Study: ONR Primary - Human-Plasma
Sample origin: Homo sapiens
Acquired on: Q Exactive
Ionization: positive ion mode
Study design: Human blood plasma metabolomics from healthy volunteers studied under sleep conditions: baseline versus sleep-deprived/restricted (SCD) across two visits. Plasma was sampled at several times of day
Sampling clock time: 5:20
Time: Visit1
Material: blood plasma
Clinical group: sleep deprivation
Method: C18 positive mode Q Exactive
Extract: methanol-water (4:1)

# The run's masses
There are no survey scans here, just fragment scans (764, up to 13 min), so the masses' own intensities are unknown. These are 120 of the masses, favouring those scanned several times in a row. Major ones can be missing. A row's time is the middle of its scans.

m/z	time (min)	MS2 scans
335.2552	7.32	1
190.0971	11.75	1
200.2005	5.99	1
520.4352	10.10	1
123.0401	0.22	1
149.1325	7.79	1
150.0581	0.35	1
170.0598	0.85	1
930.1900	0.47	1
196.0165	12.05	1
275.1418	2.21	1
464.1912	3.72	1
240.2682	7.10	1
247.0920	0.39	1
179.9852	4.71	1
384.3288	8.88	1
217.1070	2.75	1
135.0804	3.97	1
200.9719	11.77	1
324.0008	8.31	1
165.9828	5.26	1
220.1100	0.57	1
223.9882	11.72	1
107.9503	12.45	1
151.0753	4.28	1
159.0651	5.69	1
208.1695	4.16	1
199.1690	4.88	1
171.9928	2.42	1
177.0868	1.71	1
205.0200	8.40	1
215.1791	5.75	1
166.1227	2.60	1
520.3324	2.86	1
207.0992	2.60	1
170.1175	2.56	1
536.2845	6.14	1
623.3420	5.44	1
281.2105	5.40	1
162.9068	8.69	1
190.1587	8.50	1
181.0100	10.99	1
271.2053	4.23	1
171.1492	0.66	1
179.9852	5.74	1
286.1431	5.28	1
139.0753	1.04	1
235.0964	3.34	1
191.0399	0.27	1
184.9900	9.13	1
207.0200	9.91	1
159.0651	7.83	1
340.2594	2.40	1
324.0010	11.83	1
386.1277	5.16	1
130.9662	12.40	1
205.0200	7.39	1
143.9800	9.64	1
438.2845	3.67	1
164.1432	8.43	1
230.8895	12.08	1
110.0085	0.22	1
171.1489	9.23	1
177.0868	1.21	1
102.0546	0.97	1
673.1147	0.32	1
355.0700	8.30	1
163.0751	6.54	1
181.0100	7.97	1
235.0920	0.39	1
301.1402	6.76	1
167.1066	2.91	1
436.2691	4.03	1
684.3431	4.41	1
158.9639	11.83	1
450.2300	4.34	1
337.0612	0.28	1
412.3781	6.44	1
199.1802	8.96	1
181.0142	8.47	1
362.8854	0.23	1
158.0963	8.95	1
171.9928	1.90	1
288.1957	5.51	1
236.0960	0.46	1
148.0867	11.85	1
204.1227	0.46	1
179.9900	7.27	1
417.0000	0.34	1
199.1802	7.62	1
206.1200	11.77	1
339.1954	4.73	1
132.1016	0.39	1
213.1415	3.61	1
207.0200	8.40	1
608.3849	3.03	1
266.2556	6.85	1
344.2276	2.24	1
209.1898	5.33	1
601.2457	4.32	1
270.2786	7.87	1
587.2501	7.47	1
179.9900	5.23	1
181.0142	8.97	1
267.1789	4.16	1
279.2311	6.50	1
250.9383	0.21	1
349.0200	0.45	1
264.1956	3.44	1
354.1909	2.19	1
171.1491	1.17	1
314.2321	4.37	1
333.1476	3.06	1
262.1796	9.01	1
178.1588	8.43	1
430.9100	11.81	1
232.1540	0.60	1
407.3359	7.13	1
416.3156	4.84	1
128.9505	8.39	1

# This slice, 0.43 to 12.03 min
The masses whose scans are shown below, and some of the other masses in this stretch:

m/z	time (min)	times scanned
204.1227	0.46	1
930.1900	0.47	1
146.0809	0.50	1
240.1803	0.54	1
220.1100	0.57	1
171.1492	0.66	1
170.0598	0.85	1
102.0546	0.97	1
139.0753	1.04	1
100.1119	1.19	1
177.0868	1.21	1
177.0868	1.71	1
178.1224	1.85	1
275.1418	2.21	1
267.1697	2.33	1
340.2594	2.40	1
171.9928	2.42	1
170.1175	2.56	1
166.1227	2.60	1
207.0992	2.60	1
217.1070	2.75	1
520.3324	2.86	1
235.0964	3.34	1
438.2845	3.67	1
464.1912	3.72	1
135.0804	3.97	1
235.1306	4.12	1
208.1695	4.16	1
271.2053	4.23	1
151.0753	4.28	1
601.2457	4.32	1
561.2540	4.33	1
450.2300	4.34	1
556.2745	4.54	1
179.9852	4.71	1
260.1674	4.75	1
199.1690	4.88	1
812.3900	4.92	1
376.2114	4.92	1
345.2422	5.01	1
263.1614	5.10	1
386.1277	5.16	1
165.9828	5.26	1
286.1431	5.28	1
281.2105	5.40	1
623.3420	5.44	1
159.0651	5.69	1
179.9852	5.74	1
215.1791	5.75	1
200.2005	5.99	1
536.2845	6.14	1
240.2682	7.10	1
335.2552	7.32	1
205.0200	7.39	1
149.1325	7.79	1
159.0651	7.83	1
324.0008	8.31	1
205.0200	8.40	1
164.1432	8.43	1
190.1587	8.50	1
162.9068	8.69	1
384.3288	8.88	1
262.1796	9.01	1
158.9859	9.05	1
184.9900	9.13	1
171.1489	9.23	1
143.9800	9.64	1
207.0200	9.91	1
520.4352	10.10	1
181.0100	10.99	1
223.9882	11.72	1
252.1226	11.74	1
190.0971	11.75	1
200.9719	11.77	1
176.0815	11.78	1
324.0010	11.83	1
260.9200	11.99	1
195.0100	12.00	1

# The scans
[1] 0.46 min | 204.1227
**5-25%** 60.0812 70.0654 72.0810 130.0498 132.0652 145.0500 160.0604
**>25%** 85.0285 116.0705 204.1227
Composition C9H18NO4+; not identified further. This scan alone may not settle the call. Estimated probability 0.98.
Peak assignments: 204.1227: C9H18NO4+ precursor | 160.0604: C6H10NO4+ (C3H8 lost) | 145.0500: C6H9O4+ (C3H9N lost) | 132.0652: C5H10NO3+ (C4H8O lost) | 130.0498: C5H8NO3+ (C4H10O lost) | 116.0705: C5H10NO2+ (C4H8O2 lost) | 85.0285: C4H5O2+ | 72.0810: C4H10N+ | 70.0654: C4H8N+ | 60.0812: C3H10N+

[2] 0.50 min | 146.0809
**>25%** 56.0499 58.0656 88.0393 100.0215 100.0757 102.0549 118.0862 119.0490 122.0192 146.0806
Composition C6H12NO3+; not identified further. Estimated probability 0.97.
Peak assignments: 146.0806: C6H12NO3+ precursor | 118.0862: C5H12NO2+ (CO lost) | 102.0549: C4H8NO2+ (C2H4O lost) | 100.0757: C5H10NO+ (CH2O2 lost) | 88.0393: C3H6NO2+ (C3H6O lost) | 58.0656: C3H8N+ (C3H4O3 lost) | 56.0499: C3H6N+ (C3H6O3 lost)

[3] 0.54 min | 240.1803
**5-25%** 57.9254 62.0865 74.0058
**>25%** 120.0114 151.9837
Composition C10H26NO5+; not identified further. This scan alone may not settle the call.

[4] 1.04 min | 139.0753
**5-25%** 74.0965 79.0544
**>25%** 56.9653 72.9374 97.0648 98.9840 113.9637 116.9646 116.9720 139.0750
Composition C8H11O2+; not identified further. Some main peaks are unassigned, so the spectrum may be mixed.

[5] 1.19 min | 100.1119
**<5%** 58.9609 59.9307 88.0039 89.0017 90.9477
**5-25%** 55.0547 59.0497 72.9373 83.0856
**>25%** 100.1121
Composition C6H14N+; not identified further.

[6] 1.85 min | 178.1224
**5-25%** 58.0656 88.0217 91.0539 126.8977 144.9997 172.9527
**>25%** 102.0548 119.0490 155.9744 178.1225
Composition C11H16NO+; not identified further.

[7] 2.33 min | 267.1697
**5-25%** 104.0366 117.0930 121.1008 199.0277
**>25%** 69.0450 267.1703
Composition C14H23N2O3+; not identified further. This scan alone may not settle the call. Estimated probability 0.98.
Peak assignments: 267.1703: C14H23N2O3+ precursor | 121.1008: C9H13+ | 69.0450: C3H5N2+

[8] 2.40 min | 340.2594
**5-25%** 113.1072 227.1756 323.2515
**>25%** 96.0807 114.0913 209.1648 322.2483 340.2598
[M+H]+ of C18H33N3O3, probably O=C1CCCCCNC(=O)CCCCCNC(=O)CCCCCN1. Estimated probability 0.75.
Peak assignments: 340.2598: C18H34N3O3+ precursor | 322.2483: C18H32N3O2+ (H2O lost) | 227.1756: C12H23N2O2+ | 209.1648: C12H21N2O+ | 114.0913: C6H12NO+ | 113.1072: C6H13N2+ | 96.0807: C6H10N+
Chance of each structure for C18H33N3O3 [M+H]+: O=C1CCCCCNC(=O)CCCCCNC(=O)CCCCCN1 75% | not listed 25%

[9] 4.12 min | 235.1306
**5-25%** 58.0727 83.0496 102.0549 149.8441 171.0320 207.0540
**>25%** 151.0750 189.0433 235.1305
By mass alone: 102.0549 C4H8NO2+, 83.0496 C5H7O+.

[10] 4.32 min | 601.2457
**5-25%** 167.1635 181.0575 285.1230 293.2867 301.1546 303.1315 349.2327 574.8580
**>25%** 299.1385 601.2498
Formula candidates: C23H41N2O16+, score 0.09.

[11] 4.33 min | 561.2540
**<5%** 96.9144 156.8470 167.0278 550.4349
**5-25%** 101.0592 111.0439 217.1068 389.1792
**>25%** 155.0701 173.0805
Formula candidates: C26H41O13+, score 0.79. Top candidate: [M+H]+ of C26H40O13. If C26H41O13+: peaks explained: 389.1792 C18H29O9+, 217.1068 C10H17O5+, 173.0805 C8H13O4+, 155.0701 C8H11O3+, 111.0439 C6H7O2+, 101.0592 C5H9O2+.

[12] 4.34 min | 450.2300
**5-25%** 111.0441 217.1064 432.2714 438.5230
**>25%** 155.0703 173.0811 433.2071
[M+NH4]+ of C20H32O10, probably 1,4,7,14,17,20-hexaoxacyclohexacosane-8,13,21,26-tetrone, O=C1CCCCC(=O)OCCOCCOC(=O)CCCCC(=O)OCCOCCO1. Estimated probability 0.71.
Peak assignments: 433.2071: C20H33O10+ (NH3 lost) | 217.1064: C10H17O5+ | 173.0811: C8H13O4+ | 155.0703: C8H11O3+ | 111.0441: C6H7O2+
Chance of each structure for C20H32O10 [M+NH4]+: 1,4,7,14,17,20-hexaoxacyclohexacosane-8,13,21,26-tetrone, O=C1CCCCC(=O)OCCOCCOC(=O)CCCCC(=O)OCCOCCO1 71% | not listed 29%

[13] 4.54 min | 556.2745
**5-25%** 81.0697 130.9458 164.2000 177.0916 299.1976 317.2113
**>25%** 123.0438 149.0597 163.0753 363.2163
C27H42NO11+; most likely C27H38O11 as [M+NH4]+. No structure assigned. Estimated probability 0.90.
Peak assignments: 363.2163: C21H31O5+ | 317.2113: C20H29O3+ | 177.0916: C11H13O2+ | 163.0753: C10H11O2+ | 149.0597: C9H9O2+ | 123.0438: C7H7O2+ | 81.0697: C6H9+

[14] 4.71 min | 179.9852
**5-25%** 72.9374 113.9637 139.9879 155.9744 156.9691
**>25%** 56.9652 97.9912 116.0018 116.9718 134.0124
Reads as inorganic or metal-containing ion. Estimated probability 0.80.

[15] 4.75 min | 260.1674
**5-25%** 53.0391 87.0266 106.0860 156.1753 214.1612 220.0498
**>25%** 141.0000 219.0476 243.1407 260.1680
Tentative composition C13H26NO2S+.

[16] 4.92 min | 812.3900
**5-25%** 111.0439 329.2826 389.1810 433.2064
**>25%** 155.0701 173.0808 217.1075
By mass alone: 173.0808 C8H13O4+, 155.0701 C8H11O3+, 111.0439 C6H7O2+.

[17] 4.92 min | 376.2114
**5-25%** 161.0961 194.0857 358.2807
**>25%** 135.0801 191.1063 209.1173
[M+NH4]+ of C21H26O5, probably Bisphenol A (2,3-dihydroxypropyl) glycidyl ether, CC(C)(c1ccc(OCC(O)CO)cc1)c1ccc(OCC2CO2)cc1. Estimated probability 0.88. Class: Benzene and substituted derivatives.
Peak assignments: 209.1173: C12H17O3+ (piece *C(C)(C)c1ccc(OCC(O)CO)cc1) | 191.1063: C12H15O2+ (piece *C(C)(C)c1ccc(OCC2CO2)cc1) | 161.0961: C11H13O+ | 135.0801: C9H11O+
Chance of each structure for C21H26O5 [M+NH4]+: Bisphenol A (2,3-dihydroxypropyl) glycidyl ether, CC(C)(c1ccc(OCC(O)CO)cc1)c1ccc(OCC2CO2)cc1 88% | not listed 12%

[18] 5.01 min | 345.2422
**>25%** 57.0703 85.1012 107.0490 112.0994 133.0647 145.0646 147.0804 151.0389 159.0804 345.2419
By mass alone: 107.0490 C7H7O+, 85.1012 C6H13+, 57.0703 C4H9+.

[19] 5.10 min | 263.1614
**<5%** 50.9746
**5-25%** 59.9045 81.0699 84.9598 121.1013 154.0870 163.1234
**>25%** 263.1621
Composition C14H24NaO3+; not identified further. Another ion of the same compound would help confirm this.

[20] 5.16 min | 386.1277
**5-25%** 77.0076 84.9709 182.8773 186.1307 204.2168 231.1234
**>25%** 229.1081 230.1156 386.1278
C18H20N5O3S+; most likely C18H19N5O3S as [M+H]+. No structure assigned. Estimated probability 0.82.
Peak assignments: 386.1278: C18H20N5O3S+ precursor | 231.1234: C12H15N4O+ | 230.1156: C12H14N4O+• | 229.1081: C12H13N4O+
Chance of each structure for C18H19N5O3S [M+H]+: Nc1ccc(S(=O)(=O)Nc2nc3ccccc3nc2N2CCOCC2)cc1 30% | not listed 70%

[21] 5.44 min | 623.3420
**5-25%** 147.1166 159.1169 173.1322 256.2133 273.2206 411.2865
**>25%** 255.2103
Tentative composition C33H51O11+. Estimated probability 0.80.
Peak assignments: 273.2206: C19H29O+ | 255.2103: C19H27+ | 173.1322: C13H17+ | 159.1169: C12H15+ | 147.1166: C11H15+

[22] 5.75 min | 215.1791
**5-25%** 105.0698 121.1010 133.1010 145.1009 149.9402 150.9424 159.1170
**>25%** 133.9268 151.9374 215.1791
Tentative composition C16H23+. This spectrum alone may not be enough to confirm it. Some main peaks are unassigned, so the spectrum may be mixed.

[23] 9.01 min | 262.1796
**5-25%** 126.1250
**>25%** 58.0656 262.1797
Tentative composition C16H24NO2+. This scan alone may not settle the call. Estimated probability 0.77.
Peak assignments: 262.1797: C16H24NO2+ precursor | 58.0656: C3H8N+
Chance of each structure for C16H25NO3 [M+H-H2O]+: Axomadol, COc1cccc(C2(O)CC(O)CCC2CN(C)C)c1 23% | not listed 77%

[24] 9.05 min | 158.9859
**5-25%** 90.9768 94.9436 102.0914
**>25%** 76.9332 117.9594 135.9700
Reads as inorganic or metal-containing ion. Estimated probability 0.80.

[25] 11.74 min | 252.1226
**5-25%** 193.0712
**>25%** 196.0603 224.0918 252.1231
Tentatively CCOC(=O)c1cc(C(=O)OCC)c(C)nc1C (C13H17NO4, [M+H]+). Estimated probability 0.56. Class: Pyridines and derivatives.
Peak assignments: 252.1231: C13H18NO4+ precursor | 224.0918: C11H14NO4+ (C2H4 lost) | 196.0603: C9H10NO4+ (C4H8 lost)
Chance of each structure for C13H17NO4 [M+H]+: CCOC(=O)c1cc(C(=O)OCC)c(C)nc1C 56% | not listed 44%

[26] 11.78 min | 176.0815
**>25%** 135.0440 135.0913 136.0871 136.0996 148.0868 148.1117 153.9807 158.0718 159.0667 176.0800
Tentative composition C9H10N3O+. This scan alone may not settle the call.

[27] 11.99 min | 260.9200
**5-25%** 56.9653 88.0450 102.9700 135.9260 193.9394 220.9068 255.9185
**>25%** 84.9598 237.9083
Reads as inorganic or metal-containing ion. Estimated probability 0.80.

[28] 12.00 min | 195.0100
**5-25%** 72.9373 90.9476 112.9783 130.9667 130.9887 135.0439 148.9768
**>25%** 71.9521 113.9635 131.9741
Reads as inorganic or metal-containing ion. Estimated probability 0.80.

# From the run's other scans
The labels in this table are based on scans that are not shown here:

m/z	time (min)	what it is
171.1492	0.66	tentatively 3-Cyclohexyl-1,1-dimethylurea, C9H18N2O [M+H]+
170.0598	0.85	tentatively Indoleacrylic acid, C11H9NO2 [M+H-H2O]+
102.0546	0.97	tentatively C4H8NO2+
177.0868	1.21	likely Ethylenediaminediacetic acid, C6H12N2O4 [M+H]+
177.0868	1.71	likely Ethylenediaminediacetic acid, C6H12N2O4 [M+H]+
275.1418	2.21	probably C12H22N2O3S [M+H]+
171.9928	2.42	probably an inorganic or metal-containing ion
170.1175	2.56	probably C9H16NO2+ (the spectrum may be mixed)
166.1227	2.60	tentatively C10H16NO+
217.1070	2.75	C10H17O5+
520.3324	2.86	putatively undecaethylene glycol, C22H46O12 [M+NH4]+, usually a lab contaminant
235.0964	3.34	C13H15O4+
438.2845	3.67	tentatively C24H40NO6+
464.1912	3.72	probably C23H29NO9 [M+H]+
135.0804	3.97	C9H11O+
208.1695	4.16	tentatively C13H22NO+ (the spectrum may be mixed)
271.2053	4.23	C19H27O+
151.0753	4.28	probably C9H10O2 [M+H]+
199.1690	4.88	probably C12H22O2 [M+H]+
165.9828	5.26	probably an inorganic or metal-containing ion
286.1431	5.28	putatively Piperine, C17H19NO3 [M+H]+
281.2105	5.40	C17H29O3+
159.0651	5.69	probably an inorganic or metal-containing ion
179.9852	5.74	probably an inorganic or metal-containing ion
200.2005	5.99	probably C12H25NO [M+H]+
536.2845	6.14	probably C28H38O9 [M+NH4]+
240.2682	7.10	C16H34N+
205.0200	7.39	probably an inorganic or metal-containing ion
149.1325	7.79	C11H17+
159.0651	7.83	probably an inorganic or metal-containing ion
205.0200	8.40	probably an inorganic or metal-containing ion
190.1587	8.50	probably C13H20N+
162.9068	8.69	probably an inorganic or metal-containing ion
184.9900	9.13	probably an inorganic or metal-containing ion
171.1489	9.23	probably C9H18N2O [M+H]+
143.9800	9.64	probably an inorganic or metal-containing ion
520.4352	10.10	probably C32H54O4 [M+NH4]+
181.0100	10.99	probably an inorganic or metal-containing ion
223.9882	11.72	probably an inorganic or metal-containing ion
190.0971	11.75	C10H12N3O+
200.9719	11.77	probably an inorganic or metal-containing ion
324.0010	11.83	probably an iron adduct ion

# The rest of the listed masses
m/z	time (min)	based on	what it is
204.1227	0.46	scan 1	probably C9H18NO4+
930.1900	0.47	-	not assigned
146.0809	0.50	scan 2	C6H12NO3+
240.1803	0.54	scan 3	probably C10H26NO5+
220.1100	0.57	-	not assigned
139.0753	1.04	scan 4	probably C8H11O2+ (the spectrum may be mixed)
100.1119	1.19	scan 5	probably C6H14N+
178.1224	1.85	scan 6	probably C11H16NO+
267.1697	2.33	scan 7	probably C14H23N2O3+
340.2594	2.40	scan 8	likely O=C1CCCCCNC(=O)CCCCCNC(=O)CCCCCN1, C18H33N3O3 [M+H]+, usually a lab contaminant
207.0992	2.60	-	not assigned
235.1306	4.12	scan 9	not assigned
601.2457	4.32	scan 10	not assigned
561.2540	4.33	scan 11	not assigned
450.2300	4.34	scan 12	likely 1,4,7,14,17,20-hexaoxacyclohexacosane-8,13,21,26-tetrone, C20H32O10 [M+NH4]+, usually a lab contaminant
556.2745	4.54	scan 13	probably C27H38O11 [M+NH4]+
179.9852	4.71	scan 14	probably an inorganic or metal-containing ion
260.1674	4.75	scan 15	tentatively C13H26NO2S+
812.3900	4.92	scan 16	not assigned
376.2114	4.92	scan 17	likely Bisphenol A (2,3-dihydroxypropyl) glycidyl ether, C21H26O5 [M+NH4]+, usually a lab contaminant
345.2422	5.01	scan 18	not assigned
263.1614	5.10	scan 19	probably C14H24NaO3+
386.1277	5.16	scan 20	probably C18H19N5O3S [M+H]+
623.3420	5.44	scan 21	tentatively C33H51O11+
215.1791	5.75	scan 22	tentatively C16H23+ (the spectrum may be mixed)
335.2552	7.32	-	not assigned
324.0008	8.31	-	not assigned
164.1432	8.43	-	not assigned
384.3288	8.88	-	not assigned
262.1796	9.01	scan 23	tentatively C16H24NO2+
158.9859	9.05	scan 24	probably an inorganic or metal-containing ion
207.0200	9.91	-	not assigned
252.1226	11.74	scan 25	tentatively CCOC(=O)c1cc(C(=O)OCC)c(C)nc1C, C13H17NO4 [M+H]+
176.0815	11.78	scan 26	tentatively C9H10N3O+
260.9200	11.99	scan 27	probably an inorganic or metal-containing ion
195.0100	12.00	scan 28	probably an inorganic or metal-containing ion